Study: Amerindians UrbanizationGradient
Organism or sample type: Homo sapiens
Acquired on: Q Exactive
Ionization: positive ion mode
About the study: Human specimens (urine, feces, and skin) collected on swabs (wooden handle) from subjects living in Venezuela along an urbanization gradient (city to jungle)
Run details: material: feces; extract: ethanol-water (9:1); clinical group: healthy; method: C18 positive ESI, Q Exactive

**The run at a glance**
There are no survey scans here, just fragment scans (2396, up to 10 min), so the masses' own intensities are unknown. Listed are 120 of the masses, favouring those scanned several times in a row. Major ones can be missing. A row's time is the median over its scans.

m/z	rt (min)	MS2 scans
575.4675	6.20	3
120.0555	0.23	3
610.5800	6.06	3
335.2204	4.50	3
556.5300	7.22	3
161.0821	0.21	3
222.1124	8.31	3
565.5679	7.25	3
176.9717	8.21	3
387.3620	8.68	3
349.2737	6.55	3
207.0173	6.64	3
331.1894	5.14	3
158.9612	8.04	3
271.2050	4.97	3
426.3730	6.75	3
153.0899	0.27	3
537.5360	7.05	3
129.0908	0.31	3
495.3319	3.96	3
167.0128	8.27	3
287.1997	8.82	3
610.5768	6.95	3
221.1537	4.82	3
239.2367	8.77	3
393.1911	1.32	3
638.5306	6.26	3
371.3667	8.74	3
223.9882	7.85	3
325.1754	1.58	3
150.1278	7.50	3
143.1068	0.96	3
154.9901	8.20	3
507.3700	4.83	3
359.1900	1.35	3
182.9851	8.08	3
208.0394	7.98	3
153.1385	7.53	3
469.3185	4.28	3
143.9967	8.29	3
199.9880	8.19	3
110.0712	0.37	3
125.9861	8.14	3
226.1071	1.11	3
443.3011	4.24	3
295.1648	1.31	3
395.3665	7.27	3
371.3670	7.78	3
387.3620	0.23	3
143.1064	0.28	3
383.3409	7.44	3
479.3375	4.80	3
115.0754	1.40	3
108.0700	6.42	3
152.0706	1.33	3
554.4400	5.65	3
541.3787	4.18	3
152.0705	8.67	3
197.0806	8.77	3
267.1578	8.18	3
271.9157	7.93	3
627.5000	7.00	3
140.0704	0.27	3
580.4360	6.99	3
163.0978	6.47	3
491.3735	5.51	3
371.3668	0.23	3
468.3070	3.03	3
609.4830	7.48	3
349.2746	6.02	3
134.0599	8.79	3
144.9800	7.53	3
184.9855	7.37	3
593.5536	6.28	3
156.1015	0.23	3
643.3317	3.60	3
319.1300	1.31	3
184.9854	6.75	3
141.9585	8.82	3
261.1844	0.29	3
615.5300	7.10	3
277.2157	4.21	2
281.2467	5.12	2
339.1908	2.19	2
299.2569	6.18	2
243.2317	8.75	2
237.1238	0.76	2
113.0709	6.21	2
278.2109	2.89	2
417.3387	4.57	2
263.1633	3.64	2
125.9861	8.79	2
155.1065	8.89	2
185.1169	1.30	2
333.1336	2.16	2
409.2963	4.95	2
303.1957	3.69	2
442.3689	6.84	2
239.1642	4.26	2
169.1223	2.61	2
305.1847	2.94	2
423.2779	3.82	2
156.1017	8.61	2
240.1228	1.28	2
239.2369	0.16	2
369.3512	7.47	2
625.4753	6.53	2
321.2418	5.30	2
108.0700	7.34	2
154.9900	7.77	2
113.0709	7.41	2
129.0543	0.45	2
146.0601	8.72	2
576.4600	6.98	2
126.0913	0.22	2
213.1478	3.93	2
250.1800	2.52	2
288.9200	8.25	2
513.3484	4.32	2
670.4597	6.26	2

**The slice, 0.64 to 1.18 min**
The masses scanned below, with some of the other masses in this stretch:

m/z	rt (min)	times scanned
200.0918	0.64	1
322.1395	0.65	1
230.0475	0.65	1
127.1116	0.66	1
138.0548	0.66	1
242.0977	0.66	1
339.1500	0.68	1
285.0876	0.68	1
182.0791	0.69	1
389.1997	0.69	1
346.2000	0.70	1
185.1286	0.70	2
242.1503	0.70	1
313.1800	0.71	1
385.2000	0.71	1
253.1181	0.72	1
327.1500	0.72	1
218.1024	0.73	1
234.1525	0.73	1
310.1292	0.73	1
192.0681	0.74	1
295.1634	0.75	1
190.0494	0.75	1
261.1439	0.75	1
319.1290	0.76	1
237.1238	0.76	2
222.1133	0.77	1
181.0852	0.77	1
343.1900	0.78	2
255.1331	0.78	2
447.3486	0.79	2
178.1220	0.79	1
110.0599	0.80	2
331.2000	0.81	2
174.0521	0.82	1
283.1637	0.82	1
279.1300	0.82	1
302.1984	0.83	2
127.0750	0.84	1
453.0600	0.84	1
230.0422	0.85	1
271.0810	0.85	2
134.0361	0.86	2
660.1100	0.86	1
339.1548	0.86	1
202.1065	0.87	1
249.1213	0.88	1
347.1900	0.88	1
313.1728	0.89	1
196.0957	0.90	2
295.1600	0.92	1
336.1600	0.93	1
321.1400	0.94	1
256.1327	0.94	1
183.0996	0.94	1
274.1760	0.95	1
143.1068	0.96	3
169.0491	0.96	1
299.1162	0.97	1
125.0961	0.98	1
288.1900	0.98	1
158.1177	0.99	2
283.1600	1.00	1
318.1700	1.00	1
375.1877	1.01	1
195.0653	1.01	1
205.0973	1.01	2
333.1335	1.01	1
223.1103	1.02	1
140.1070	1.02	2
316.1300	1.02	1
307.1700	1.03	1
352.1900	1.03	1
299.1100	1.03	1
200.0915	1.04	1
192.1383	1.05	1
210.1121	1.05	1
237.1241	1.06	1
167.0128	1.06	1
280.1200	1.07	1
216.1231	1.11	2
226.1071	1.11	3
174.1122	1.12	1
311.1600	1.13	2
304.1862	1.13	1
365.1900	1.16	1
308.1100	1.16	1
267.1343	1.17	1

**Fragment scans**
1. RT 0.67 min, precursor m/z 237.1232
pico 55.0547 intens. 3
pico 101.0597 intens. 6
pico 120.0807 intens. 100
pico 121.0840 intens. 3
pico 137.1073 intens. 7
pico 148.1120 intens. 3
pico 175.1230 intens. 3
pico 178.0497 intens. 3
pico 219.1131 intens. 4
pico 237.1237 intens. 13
Ion formula C12H17N2O3+; adduct and structure open. Estimated probability 1.00. Class: Carboxylic acids and derivatives.
Assigned peaks: 101.0597 = C5H9O2+ | 120.0807 = C8H10N+ | 137.1073 = C8H13N2+ | 237.1237 = C12H17N2O3+ (precursor)

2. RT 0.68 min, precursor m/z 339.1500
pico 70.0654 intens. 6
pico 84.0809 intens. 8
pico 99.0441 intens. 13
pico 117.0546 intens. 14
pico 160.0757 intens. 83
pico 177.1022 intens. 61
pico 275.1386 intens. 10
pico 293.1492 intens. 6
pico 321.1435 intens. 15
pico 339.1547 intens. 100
Low-mass fragments fit 117.0546 C5H9O3+, 84.0809 C5H10N+, 70.0654 C4H8N+.

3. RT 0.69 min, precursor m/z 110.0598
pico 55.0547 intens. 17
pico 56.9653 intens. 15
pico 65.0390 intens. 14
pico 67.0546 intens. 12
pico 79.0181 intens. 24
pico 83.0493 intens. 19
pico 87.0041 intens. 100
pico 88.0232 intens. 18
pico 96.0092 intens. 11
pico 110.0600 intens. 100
Best ion formula, uncertain: C6H8NO+. Possibly formed in the source.

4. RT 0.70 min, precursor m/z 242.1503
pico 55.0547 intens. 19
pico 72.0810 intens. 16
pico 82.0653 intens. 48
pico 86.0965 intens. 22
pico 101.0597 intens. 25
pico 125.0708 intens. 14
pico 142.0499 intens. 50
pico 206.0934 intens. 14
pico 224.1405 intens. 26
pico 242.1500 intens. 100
Ion formula C11H20N3O3+; adduct and structure open. Estimated probability 0.95.
Assigned peaks: 55.0547 = C4H7+ | 72.0810 = C4H10N+ | 82.0653 = C5H8N+ | 86.0965 = C5H12N+ | 101.0597 = C5H9O2+ | 125.0708 = C6H9N2O+ | 142.0499 = C6H8NO3+ | 224.1405 = C11H18N3O2+ (loss of H2O) | 242.1500 = C11H20N3O3+ (precursor)

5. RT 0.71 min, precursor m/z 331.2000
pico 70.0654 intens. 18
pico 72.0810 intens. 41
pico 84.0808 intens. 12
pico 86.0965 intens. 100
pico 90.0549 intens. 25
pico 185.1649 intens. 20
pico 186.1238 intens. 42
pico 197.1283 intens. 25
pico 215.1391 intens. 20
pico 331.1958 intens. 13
Ion C14H27N4O5+, likely [M+H]+ of C14H26N4O5; structure open. Estimated probability 0.95.
Assigned peaks: 70.0654 = C4H8N+ | 72.0810 = C4H10N+ | 84.0808 = C5H10N+ | 86.0965 = C5H12N+ | 90.0549 = C3H8NO2+ | 185.1649 = C10H21N2O+ | 186.1238 = C8H16N3O2+ | 197.1283 = C10H17N2O2+ | 215.1391 = C10H19N2O3+ | 331.1958 = C14H27N4O5+ (precursor)

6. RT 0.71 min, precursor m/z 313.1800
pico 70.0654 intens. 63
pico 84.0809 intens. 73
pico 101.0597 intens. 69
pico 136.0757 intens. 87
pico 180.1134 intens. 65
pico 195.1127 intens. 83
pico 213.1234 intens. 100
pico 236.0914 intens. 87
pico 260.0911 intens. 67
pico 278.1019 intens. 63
Low-mass fragments fit 84.0809 C5H10N+, 70.0654 C4H8N+. Possible markers: 84.0809 (lysine or pipecolate immonium), 70.0654 (proline immonium).

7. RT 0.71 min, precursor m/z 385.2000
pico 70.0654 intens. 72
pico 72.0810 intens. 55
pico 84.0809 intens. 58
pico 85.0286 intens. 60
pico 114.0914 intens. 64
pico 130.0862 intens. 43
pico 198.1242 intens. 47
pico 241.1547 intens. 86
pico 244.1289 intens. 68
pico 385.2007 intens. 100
Low-mass fragments fit 85.0286 C4H5O2+, 84.0809 C5H10N+, 72.0810 C4H10N+, 70.0654 C4H8N+. Possible markers: 84.0809 (lysine or pipecolate immonium), 70.0654 (proline immonium).

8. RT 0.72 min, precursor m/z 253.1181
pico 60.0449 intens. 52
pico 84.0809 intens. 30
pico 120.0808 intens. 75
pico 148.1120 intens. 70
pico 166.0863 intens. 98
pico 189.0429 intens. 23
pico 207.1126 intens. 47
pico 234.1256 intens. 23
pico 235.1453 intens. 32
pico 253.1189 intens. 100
Ion formula C12H17N2O4+; adduct and structure open. Estimated probability 1.00. Class: Carboxylic acids and derivatives.
Assigned peaks: 60.0449 = C2H6NO+ | 84.0809 = C5H10N+ | 120.0808 = C8H10N+ | 148.1120 = C10H14N+ | 166.0863 = C9H12NO2+ (loss of C3H5NO2) | 189.0429 = C10H7NO3+• | 207.1126 = C11H15N2O2+ (loss of CH2O2) | 253.1189 = C12H17N2O4+ (precursor)

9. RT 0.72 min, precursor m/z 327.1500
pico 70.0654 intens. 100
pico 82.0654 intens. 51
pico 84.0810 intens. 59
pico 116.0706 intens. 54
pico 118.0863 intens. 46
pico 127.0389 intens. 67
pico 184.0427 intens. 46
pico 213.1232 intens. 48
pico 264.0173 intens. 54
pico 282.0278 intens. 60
Low-mass fragments fit 118.0863 C5H12NO2+, 116.0706 C5H10NO2+, 84.0810 C5H10N+, 82.0654 C5H8N+, 70.0654 C4H8N+. Possible markers: 84.0810 (lysine or pipecolate immonium), 70.0654 (proline immonium).

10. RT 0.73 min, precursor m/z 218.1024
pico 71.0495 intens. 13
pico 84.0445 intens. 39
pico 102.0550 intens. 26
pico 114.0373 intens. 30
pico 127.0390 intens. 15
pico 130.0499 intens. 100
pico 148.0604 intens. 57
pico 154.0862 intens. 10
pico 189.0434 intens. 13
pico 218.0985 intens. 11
Ion C9H16NO5+, likely [M+H]+ of C9H15NO5; structure open. Estimated probability 0.91.
Chance of each structure for C9H15NO5 [M+H]+: 2-(butanoylamino)pentanedioic acid, CCCC(=O)NC(CCC(=O)O)C(=O)O, p=0.40 | none of these, p=0.60
Assigned peaks: 71.0495 = C4H7O+ | 84.0445 = C4H6NO+ | 102.0550 = C4H8NO2+ | 127.0390 = C6H7O3+ (loss of C3H9NO2) | 130.0499 = C5H8NO3+ (loss of C4H8O2) | 148.0604 = C5H10NO4+ (loss of C4H6O) | 154.0862 = C8H12NO2+ (loss of CH2O2 + H2O)

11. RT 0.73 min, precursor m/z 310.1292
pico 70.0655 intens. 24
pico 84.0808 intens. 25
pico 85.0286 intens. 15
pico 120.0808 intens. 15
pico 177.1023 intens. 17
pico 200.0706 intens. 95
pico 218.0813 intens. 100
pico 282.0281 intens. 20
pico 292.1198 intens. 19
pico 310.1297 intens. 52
Best ion formula, uncertain: C15H20NO6+. Estimated probability 0.79.
Chance of each structure for C15H19NO6 [M+H]+: COC(=O)C=C(Nc1ccc(C(C)O)cc1OC)C(=O)OC, p=0.15 | COC(=O)C=C(Nc1cc(CCO)cc(OC)c1)C(=O)OC, p=0.03 | none of these, p=0.82
Assigned peaks: 70.0655 = C4H8N+ | 84.0808 = C5H10N+ | 85.0286 = C4H5O2+ | 120.0808 = C8H10N+ | 200.0706 = C12H10NO2+ | 218.0813 = C12H12NO3+ (loss of C3H8O3) | 292.1198 = C15H18NO5+ (loss of H2O) | 310.1297 = C15H20NO6+ (precursor)

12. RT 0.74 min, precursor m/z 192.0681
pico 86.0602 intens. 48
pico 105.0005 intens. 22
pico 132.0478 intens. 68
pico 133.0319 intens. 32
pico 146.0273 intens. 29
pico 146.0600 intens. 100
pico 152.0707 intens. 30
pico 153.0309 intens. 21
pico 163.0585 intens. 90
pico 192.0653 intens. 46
Ion C7H14NO3S+, likely [M+H]+ of C7H13NO3S; structure open.

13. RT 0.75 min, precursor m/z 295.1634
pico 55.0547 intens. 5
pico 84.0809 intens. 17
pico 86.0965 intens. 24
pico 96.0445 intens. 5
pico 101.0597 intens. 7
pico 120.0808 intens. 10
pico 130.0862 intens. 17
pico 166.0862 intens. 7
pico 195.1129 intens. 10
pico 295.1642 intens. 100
Ion formula C15H23N2O4+; adduct and structure open. Estimated probability 0.97.
Chance of each structure for C15H22N2O4 [M+H]+: NCCCCC(NC(Cc1ccccc1)C(=O)O)C(=O)O, p=0.11 | none of these, p=0.89
Assigned peaks: 55.0547 = C4H7+ | 84.0809 = C5H10N+ | 86.0965 = C5H12N+ | 96.0445 = C5H6NO+ | 101.0597 = C5H9O2+ | 120.0808 = C8H10N+ | 130.0862 = C6H12NO2+ | 166.0862 = C9H12NO2+ | 195.1129 = C10H15N2O2+ | 295.1642 = C15H23N2O4+ (precursor)

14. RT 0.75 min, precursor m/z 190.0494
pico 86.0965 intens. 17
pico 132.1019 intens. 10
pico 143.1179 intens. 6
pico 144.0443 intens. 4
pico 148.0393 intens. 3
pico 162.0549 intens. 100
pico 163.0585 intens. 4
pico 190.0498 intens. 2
Ion C10H8NO3+, likely [M+H]+ of C10H7NO3; structure open. Estimated probability 1.00. Class: Quinolines and derivatives.
Assigned peaks: 144.0443 = C9H6NO+ (loss of CH2O2) | 162.0549 = C9H8NO2+ (loss of CO) | 190.0498 = C10H8NO3+ (precursor)

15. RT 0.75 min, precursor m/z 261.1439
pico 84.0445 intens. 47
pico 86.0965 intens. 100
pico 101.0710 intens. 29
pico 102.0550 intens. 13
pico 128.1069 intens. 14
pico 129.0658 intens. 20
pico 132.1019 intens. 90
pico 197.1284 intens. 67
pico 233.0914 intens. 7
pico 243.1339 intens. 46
Ion C11H21N2O5+, likely [M+H]+ of C11H20N2O5; structure open. Estimated probability 0.97. Class: Carboxylic acids and derivatives.
Chance of each structure for C11H20N2O5 [M+H]+: glutamylisoleucine, CCC(C)C(NC(=O)C(N)CCC(=O)O)C(=O)O, p=0.43 | Glu-Leu, CC(C)CC(NC(=O)C(N)CCC(=O)O)C(=O)O, p=0.03 | gamma-Glu-Ile, CCC(C)C(NC(=O)CCC(N)C(=O)O)C(=O)O, p=0.03 | none of these, p=0.51
Assigned peaks: 84.0445 = C4H6NO+ | 86.0965 = C5H12N+ | 101.0710 = C4H9N2O+ | 102.0550 = C4H8NO2+ | 128.1069 = C7H14NO+ | 129.0658 = C5H9N2O2+ | 132.1019 = C6H14NO2+ | 197.1284 = C10H17N2O2+ (loss of CH2O2 + H2O) | 243.1339 = C11H19N2O4+ (loss of H2O)

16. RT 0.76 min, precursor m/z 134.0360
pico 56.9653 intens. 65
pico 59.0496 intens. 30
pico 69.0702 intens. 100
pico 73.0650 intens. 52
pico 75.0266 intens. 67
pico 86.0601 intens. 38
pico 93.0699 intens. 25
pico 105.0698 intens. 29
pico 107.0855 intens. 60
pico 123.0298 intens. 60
Low-mass fragments fit 86.0601 C4H8NO+, 69.0702 C5H9+, 59.0496 C3H7O+.

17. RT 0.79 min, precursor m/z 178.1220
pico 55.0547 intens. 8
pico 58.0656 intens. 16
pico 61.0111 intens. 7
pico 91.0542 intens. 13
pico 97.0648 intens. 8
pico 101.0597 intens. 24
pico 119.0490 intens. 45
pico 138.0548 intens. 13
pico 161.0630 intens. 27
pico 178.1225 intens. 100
Ion C11H16NO+, likely [M+H]+ of C11H15NO; structure open. Estimated probability 0.94.
Chance of each structure: Deterenol, CC(C)NCC(O)c1ccc(O)cc1 as [M+H-H2O]+, p=0.07 | 2-butylbenzamide, CCCCc1ccccc1C(N)=O as [M+H]+, p=0.03 | none of these, p=0.90
Assigned peaks: 55.0547 = C4H7+ | 58.0656 = C3H8N+ | 91.0542 = C7H7+ (loss of C4H9NO) | 97.0648 = C6H9O+ (loss of C5H7N) | 119.0490 = C8H7O+ (loss of C3H9N) | 178.1225 = C11H16NO+ (precursor)

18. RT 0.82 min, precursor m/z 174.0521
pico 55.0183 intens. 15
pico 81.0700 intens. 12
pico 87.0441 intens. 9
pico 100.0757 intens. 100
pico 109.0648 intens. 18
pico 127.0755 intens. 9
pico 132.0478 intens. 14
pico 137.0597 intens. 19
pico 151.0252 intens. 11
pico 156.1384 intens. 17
Best ion formula, uncertain: C8H9NNaO2+. This ion alone may not settle the call. Much of the strong signal is not assigned to this ion.

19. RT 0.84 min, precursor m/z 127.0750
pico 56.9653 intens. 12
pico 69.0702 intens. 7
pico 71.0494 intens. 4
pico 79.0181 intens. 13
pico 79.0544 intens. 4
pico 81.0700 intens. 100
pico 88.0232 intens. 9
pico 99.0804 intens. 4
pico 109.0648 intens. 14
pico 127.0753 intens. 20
Ion C7H11O2+, likely [M+H]+ of C7H10O2; structure open. Estimated probability 0.91.
Chance of each structure for C7H10O2 [M+H]+: CC1CC(C)C(=O)C1=O, p=0.30 | 1-Cyclohexene-1-carboxylic acid, O=C(O)C1=CCCCC1, p=0.11 | 3,4-Dimethyl-1,2-cyclopentanedione, CC1CC(=O)C(=O)C1C, p=0.05 | 3-Methyl-1,2-cyclohexanedione, CC1CCCC(=O)C1=O, p=0.05 | 3,3-dimethylcyclopentane-1,2-dione, CC1(C)CCC(=O)C1=O, p=0.03 | none of these, p=0.46
Assigned peaks: 69.0702 = C5H9+ (loss of C2H2O2) | 71.0494 = C4H7O+ (loss of C3H4O) | 79.0181 = C5H3O+ | 79.0544 = C6H7+ (loss of CH4O2) | 81.0700 = C6H9+ (loss of CH2O2) | 109.0648 = C7H9O+ (loss of H2O) | 127.0753 = C7H11O2+ (precursor)

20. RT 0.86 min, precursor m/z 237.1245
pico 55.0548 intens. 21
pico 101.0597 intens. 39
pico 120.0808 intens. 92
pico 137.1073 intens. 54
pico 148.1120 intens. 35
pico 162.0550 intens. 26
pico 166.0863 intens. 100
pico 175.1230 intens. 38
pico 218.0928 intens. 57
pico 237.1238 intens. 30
Ion C12H17N2O3+, likely [M+H]+ of C12H16N2O3; structure open. Estimated probability 0.95. Class: Carboxylic acids and derivatives.
Chance of each structure for C12H16N2O3 [M+H]+: Ala-phe, CC(N)C(=O)NC(Cc1ccccc1)C(=O)O, p=0.15 | beta-Ala-Phe, NCCC(=O)NC(Cc1ccccc1)C(=O)O, p=0.04 | none of these, p=0.81
Assigned peaks: 55.0548 = C4H7+ | 101.0597 = C5H9O2+ | 120.0808 = C8H10N+ | 137.1073 = C8H13N2+ | 148.1120 = C10H14N+ (loss of C2H3NO3) | 162.0550 = C9H8NO2+ (loss of C3H9NO) | 166.0863 = C9H12NO2+ (loss of C3H5NO) | 175.1230 = C11H15N2+ (loss of CH2O3) | 237.1238 = C12H17N2O3+ (precursor)

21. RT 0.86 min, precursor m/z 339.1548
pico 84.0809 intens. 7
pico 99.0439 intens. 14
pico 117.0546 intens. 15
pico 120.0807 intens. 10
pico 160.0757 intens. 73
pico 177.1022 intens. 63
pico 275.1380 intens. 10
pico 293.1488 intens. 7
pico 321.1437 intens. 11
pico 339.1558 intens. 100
Ion C16H23N2O6+, likely [M+H]+ of C16H22N2O6; structure open. Estimated probability 0.96. Class: Indoles and derivatives.
Assigned peaks: 84.0809 = C5H10N+ | 99.0439 = C5H7O2+ | 117.0546 = C5H9O3+ | 120.0807 = C8H10N+ | 160.0757 = C10H10NO+ | 177.1022 = C10H13N2O+ | 275.1380 = C15H19N2O3+ (loss of CH2O2 + H2O) | 293.1488 = C15H21N2O4+ (loss of CH2O2) | 321.1437 = C16H21N2O5+ (loss of H2O) | 339.1558 = C16H23N2O6+ (precursor)

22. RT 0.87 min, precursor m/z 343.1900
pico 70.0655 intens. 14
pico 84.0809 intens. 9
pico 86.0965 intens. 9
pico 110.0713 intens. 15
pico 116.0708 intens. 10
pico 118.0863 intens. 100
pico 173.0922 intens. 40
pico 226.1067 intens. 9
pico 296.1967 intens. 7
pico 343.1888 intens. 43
Low-mass fragments fit 118.0863 C5H12NO2+, 116.0708 C5H10NO2+, 86.0965 C5H12N+, 84.0809 C5H10N+, 70.0655 C4H8N+.

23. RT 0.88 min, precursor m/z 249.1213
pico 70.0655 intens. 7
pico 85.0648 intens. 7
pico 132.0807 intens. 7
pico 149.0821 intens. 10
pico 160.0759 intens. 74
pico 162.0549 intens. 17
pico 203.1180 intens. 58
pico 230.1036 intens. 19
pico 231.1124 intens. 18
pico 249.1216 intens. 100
[M+H]+ of C13H16N2O3; a weak lead is CC(NCCc1c[nH]c2ccc(O)cc12)C(=O)O or something close to it. Estimated probability 0.68.
Chance of each structure for C13H16N2O3 [M+H]+: CC(NCCc1c[nH]c2ccc(O)cc12)C(=O)O, p=0.33 | none of these, p=0.67
Assigned peaks: 70.0655 = C4H8N+ | 85.0648 = C5H9O+ | 132.0807 = C9H10N+ | 160.0759 = C10H10NO+ (loss of C3H7NO2) | 162.0549 = C9H8NO2+ (loss of C4H9NO) | 203.1180 = C12H15N2O+ (loss of CH2O2) | 230.1036 = C13H14N2O2+• | 231.1124 = C13H15N2O2+ (loss of H2O) | 249.1216 = C13H17N2O3+ (precursor)

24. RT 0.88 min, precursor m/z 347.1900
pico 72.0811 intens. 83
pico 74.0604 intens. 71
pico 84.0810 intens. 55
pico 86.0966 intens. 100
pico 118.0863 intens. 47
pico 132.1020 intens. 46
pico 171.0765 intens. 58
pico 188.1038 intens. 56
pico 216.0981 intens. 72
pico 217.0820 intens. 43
Ion C14H27N4O6+, likely [M+H]+ of C14H26N4O6; structure open. Estimated probability 0.84.
Assigned peaks: 72.0811 = C4H10N+ | 74.0604 = C3H8NO+ | 84.0810 = C5H10N+ | 86.0966 = C5H12N+ | 118.0863 = C5H12NO2+ | 132.1020 = C6H14NO2+ | 171.0765 = C7H11N2O3+ | 188.1038 = C7H14N3O3+ | 216.0981 = C8H14N3O4+ | 217.0820 = C8H13N2O5+

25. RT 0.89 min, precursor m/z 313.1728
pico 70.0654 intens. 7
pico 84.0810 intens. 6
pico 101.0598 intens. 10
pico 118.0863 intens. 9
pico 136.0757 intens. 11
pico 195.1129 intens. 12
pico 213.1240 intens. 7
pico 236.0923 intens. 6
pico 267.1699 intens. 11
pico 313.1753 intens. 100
Best ion formula, uncertain: C15H25N2O5+. This ion alone may not settle the call. Estimated probability 0.54.
Assigned peaks: 70.0654 = C4H8N+ | 84.0810 = C5H10N+ | 101.0598 = C5H9O2+ | 118.0863 = C5H12NO2+ | 136.0757 = C8H10NO+ | 195.1129 = C10H15N2O2+ | 213.1240 = C10H17N2O3+ | 236.0923 = C12H14NO4+ | 267.1699 = C14H23N2O3+ (loss of CH2O2) | 313.1753 = C15H25N2O5+ (precursor)

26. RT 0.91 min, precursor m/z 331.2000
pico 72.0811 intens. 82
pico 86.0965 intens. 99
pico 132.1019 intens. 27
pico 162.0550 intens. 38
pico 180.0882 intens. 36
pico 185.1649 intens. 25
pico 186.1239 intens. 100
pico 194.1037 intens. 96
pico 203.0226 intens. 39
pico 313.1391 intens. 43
Best ion formula, uncertain: C14H27N4O5+. This scan alone may not settle the call. Estimated probability 0.54.
Assigned peaks: 72.0811 = C4H10N+ | 86.0965 = C5H12N+ | 132.1019 = C6H14NO2+ | 162.0550 = C9H8NO2+ | 180.0882 = C9H12N2O2+• | 185.1649 = C10H21N2O+ | 186.1239 = C8H16N3O2+ | 194.1037 = C7H16NO5+

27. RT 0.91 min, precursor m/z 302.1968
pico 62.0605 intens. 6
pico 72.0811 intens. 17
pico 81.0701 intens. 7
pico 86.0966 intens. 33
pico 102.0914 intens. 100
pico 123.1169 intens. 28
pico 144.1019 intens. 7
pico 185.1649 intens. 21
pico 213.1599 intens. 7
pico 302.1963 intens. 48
Best ion formula, uncertain: C15H28NO5+. Estimated probability 0.74.
Chance of each structure for C15H27NO5 [M+H]+: CC1(C)CC(OC(=O)CCC(=O)O)CC(C)(C)N1CCO, p=0.18 | CCON1C(C)(C)CC(OC(=O)CCC(=O)O)CC1(C)C, p=0.05 | none of these, p=0.77
Assigned peaks: 62.0605 = C2H8NO+ | 72.0811 = C4H10N+ | 81.0701 = C6H9+ | 86.0966 = C5H12N+ | 102.0914 = C5H12NO+ | 123.1169 = C9H15+ | 144.1019 = C7H14NO2+ | 302.1963 = C15H28NO5+ (precursor)

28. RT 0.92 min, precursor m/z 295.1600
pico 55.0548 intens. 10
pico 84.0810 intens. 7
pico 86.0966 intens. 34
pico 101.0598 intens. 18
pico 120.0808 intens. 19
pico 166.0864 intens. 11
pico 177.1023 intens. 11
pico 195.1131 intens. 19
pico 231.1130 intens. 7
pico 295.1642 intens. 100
Low-mass fragments fit 120.0808 C8H10N+, 86.0966 C5H12N+, 84.0810 C5H10N+, 55.0548 C4H7+. Possible markers: 120.0808 (phenylalanine immonium), 86.0966 (leucine or isoleucine immonium), 84.0810 (lysine or pipecolate immonium).

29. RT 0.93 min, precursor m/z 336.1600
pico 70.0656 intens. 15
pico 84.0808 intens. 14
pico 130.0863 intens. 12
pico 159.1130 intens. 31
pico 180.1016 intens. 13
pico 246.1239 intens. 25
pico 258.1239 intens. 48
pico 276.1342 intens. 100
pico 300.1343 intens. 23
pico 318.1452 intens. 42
Reads as metal adduct ion. Estimated probability 0.53.

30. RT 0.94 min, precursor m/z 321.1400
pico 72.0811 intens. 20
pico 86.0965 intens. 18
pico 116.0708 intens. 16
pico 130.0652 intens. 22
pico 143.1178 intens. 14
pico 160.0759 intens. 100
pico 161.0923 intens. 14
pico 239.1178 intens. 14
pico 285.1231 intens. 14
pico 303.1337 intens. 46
Low-mass fragments fit 130.0652 C9H8N+, 116.0708 C5H10NO2+, 86.0965 C5H12N+, 72.0811 C4H10N+. Possible markers: 130.0652 (indole methylene), 86.0965 (leucine or isoleucine immonium).

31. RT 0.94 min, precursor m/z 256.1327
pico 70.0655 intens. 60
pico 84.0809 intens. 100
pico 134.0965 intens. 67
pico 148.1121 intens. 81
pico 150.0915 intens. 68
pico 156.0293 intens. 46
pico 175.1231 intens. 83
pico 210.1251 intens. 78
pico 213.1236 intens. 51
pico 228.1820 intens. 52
Low-mass fragments fit 148.1121 C10H14N+, 134.0965 C9H12N+, 84.0809 C5H10N+, 70.0655 C4H8N+. Possible markers: 84.0809 (lysine or pipecolate immonium), 70.0655 (proline immonium).

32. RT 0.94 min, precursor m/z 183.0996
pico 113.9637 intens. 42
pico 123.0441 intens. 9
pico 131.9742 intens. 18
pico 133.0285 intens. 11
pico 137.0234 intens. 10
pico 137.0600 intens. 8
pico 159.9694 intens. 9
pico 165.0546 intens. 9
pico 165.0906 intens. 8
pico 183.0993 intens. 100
Best ion formula, uncertain: C6H11N6O+. This scan alone may not settle the call.

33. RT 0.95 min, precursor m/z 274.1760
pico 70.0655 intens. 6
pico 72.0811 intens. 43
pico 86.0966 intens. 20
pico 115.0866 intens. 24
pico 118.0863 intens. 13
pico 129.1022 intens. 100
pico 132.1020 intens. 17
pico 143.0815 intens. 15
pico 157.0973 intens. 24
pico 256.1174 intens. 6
Ion C12H24N3O4+, likely [M+H]+ of C12H23N3O4; structure open. This scan alone may not settle the call. Estimated probability 0.85.
Assigned peaks: 70.0655 = C4H8N+ | 72.0811 = C4H10N+ | 86.0966 = C5H12N+ | 115.0866 = C5H11N2O+ | 118.0863 = C5H12NO2+ | 129.1022 = C6H13N2O+ | 132.1020 = C6H14NO2+ | 143.0815 = C6H11N2O2+ | 157.0973 = C7H13N2O2+

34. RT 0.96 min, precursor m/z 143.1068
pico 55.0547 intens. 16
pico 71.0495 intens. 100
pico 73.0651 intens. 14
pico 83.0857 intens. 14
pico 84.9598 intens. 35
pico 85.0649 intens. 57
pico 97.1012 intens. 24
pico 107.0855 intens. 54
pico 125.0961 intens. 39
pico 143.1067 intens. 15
Ion C8H15O2+, likely [M+H]+ of C8H14O2; structure open. Estimated probability 0.89.
Assigned peaks: 55.0547 = C4H7+ (loss of C4H8O2) | 71.0495 = C4H7O+ (loss of C4H8O) | 73.0651 = C4H9O+ (loss of C4H6O) | 83.0857 = C6H11+ (loss of C2H4O2) | 85.0649 = C5H9O+ (loss of C3H6O) | 97.1012 = C7H13+ (loss of CH2O2) | 107.0855 = C8H11+ (loss of 2 H2O) | 125.0961 = C8H13O+ (loss of H2O) | 143.1067 = C8H15O2+ (precursor)

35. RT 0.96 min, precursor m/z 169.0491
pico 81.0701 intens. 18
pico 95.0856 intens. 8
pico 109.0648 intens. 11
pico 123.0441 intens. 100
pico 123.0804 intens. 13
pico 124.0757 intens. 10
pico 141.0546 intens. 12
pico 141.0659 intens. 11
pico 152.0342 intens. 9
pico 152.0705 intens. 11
Ion C8H9O4+, likely [M+H]+ of C8H8O4; structure open. Estimated probability 0.95.
Assigned peaks: 81.0701 = C6H9+ (loss of C2O4) | 123.0441 = C7H7O2+ (loss of CH2O2) | 141.0546 = C7H9O3+ (loss of CO)

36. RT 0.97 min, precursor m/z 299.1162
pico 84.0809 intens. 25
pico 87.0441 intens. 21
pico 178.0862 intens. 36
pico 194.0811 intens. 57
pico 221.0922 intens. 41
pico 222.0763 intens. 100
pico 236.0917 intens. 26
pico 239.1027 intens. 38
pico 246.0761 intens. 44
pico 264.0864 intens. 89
Low-mass fragments fit 87.0441 C4H7O2+, 84.0809 C5H10N+. Possible markers: 84.0809 (lysine or pipecolate immonium).

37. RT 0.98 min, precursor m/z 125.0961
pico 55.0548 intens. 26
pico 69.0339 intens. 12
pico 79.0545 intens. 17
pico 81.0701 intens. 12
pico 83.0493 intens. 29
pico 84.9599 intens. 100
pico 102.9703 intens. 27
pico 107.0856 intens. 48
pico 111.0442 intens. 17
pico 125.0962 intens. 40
Appears at about the same time as scan 34, and the two masses fit one molecule, C8H14O2, as [M+H]+ there and [M+H-H2O]+ here. So this ion is probably C8H13O+.

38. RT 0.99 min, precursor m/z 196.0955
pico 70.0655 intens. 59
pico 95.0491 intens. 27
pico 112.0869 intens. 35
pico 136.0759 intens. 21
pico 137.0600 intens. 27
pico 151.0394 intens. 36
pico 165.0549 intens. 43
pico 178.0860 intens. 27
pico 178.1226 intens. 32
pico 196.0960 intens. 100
Best ion formula, uncertain: C10H14NO3+. This scan alone may not settle the call. Estimated probability 0.76.
Assigned peaks: 70.0655 = C4H8N+ | 95.0491 = C6H7O+ | 136.0759 = C8H10NO+ (loss of C2H4O2) | 137.0600 = C8H9O2+ (loss of C2H5NO) | 151.0394 = C8H7O3+ (loss of C2H7N) | 165.0549 = C9H9O3+ (loss of CH5N) | 178.0860 = C10H12NO2+ (loss of H2O) | 196.0960 = C10H14NO3+ (precursor)

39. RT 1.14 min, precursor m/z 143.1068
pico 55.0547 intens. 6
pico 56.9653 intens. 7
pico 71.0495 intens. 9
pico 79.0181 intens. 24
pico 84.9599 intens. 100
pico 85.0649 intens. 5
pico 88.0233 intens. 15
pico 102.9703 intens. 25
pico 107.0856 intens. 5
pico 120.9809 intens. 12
Ion formula C8H15O2+; adduct and structure open. Much of the strong signal is not assigned to this ion.

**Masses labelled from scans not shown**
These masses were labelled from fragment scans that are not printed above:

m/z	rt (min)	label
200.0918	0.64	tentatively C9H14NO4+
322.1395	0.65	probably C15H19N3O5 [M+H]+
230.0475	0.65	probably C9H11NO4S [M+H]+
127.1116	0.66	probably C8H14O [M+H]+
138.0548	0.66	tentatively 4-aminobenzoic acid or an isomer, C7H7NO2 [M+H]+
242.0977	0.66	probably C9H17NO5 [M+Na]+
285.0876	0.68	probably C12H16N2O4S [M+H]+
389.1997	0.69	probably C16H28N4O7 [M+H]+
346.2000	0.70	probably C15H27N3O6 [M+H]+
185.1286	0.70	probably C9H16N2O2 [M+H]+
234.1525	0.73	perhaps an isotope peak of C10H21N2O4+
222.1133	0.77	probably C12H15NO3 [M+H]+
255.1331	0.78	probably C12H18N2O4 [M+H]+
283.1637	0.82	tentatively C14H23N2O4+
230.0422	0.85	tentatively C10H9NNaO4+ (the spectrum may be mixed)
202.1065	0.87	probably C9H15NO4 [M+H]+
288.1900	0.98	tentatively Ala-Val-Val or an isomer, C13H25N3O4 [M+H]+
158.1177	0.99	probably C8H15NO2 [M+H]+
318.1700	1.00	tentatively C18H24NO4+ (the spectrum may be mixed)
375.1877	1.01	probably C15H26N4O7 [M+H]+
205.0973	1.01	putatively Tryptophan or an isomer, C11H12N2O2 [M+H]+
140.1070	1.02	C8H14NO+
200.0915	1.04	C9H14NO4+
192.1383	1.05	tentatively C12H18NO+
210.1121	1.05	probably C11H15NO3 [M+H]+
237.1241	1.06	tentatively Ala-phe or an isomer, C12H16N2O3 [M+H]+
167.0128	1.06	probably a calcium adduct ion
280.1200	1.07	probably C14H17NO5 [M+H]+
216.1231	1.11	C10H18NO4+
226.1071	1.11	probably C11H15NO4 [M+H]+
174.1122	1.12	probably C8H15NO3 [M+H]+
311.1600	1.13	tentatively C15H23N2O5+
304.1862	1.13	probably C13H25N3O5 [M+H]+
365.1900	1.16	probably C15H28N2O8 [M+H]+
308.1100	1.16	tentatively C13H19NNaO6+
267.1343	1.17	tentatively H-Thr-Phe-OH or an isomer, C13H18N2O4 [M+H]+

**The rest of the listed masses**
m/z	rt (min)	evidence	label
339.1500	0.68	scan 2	unknown
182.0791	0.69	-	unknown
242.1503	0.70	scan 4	C11H20N3O3+
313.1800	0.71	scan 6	unknown
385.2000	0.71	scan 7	unknown
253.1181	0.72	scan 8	C12H17N2O4+
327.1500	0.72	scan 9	unknown
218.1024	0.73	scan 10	probably C9H15NO5 [M+H]+
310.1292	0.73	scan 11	tentatively C15H20NO6+
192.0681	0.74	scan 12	probably C7H13NO3S [M+H]+
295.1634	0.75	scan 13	C15H23N2O4+
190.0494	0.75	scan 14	probably C10H7NO3 [M+H]+
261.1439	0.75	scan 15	probably C11H20N2O5 [M+H]+
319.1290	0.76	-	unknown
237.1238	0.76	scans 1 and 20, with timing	probably [M+H-H2O]+ of the molecule that gives 255.1331 (C12H18N2O4)
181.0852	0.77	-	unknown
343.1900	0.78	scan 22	unknown
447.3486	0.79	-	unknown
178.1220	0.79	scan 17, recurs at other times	probably C11H15NO [M+H]+ (perhaps background, or a peak's tail)
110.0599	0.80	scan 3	tentatively C6H8NO+
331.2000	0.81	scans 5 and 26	probably C14H26N4O5 [M+H]+
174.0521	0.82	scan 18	tentatively C8H9NNaO2+ (the spectrum may be mixed)
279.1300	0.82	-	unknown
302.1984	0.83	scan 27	tentatively C15H28NO5+
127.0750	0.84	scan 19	probably C7H10O2 [M+H]+
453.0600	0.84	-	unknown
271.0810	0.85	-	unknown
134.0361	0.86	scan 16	unknown
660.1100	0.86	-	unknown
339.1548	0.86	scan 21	probably C16H22N2O6 [M+H]+
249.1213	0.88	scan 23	tentatively CC(NCCc1c[nH]c2ccc(O)cc12)C(=O)O or an isomer, C13H16N2O3 [M+H]+
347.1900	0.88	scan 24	probably C14H26N4O6 [M+H]+
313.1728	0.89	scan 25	tentatively C15H25N2O5+
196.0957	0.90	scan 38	tentatively C10H14NO3+
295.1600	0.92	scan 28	unknown
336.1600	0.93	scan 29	probably a metal adduct ion
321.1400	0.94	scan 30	unknown
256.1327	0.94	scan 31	unknown
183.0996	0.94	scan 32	tentatively C6H11N6O+
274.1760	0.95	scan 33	probably C12H23N3O4 [M+H]+
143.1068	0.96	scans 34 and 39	probably C8H14O2 [M+H]+
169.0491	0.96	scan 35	probably C8H8O4 [M+H]+
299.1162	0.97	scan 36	unknown
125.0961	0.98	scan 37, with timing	probably [M+H-H2O]+ of the molecule that gives 143.1068 (C8H14O2)
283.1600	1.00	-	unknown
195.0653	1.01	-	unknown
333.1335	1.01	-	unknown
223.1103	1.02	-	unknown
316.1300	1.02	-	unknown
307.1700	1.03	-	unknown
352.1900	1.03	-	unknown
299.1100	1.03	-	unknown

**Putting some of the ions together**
- At 0.78 min, 2 masses probably come from one molecule, C12H18N2O4: 255.1331 [M+H]+ and 237.1238 [M+H-H2O]+.
- At 0.96 min, 2 masses probably come from one molecule, C8H14O2: 143.1068 [M+H]+ and 125.0961 [M+H-H2O]+.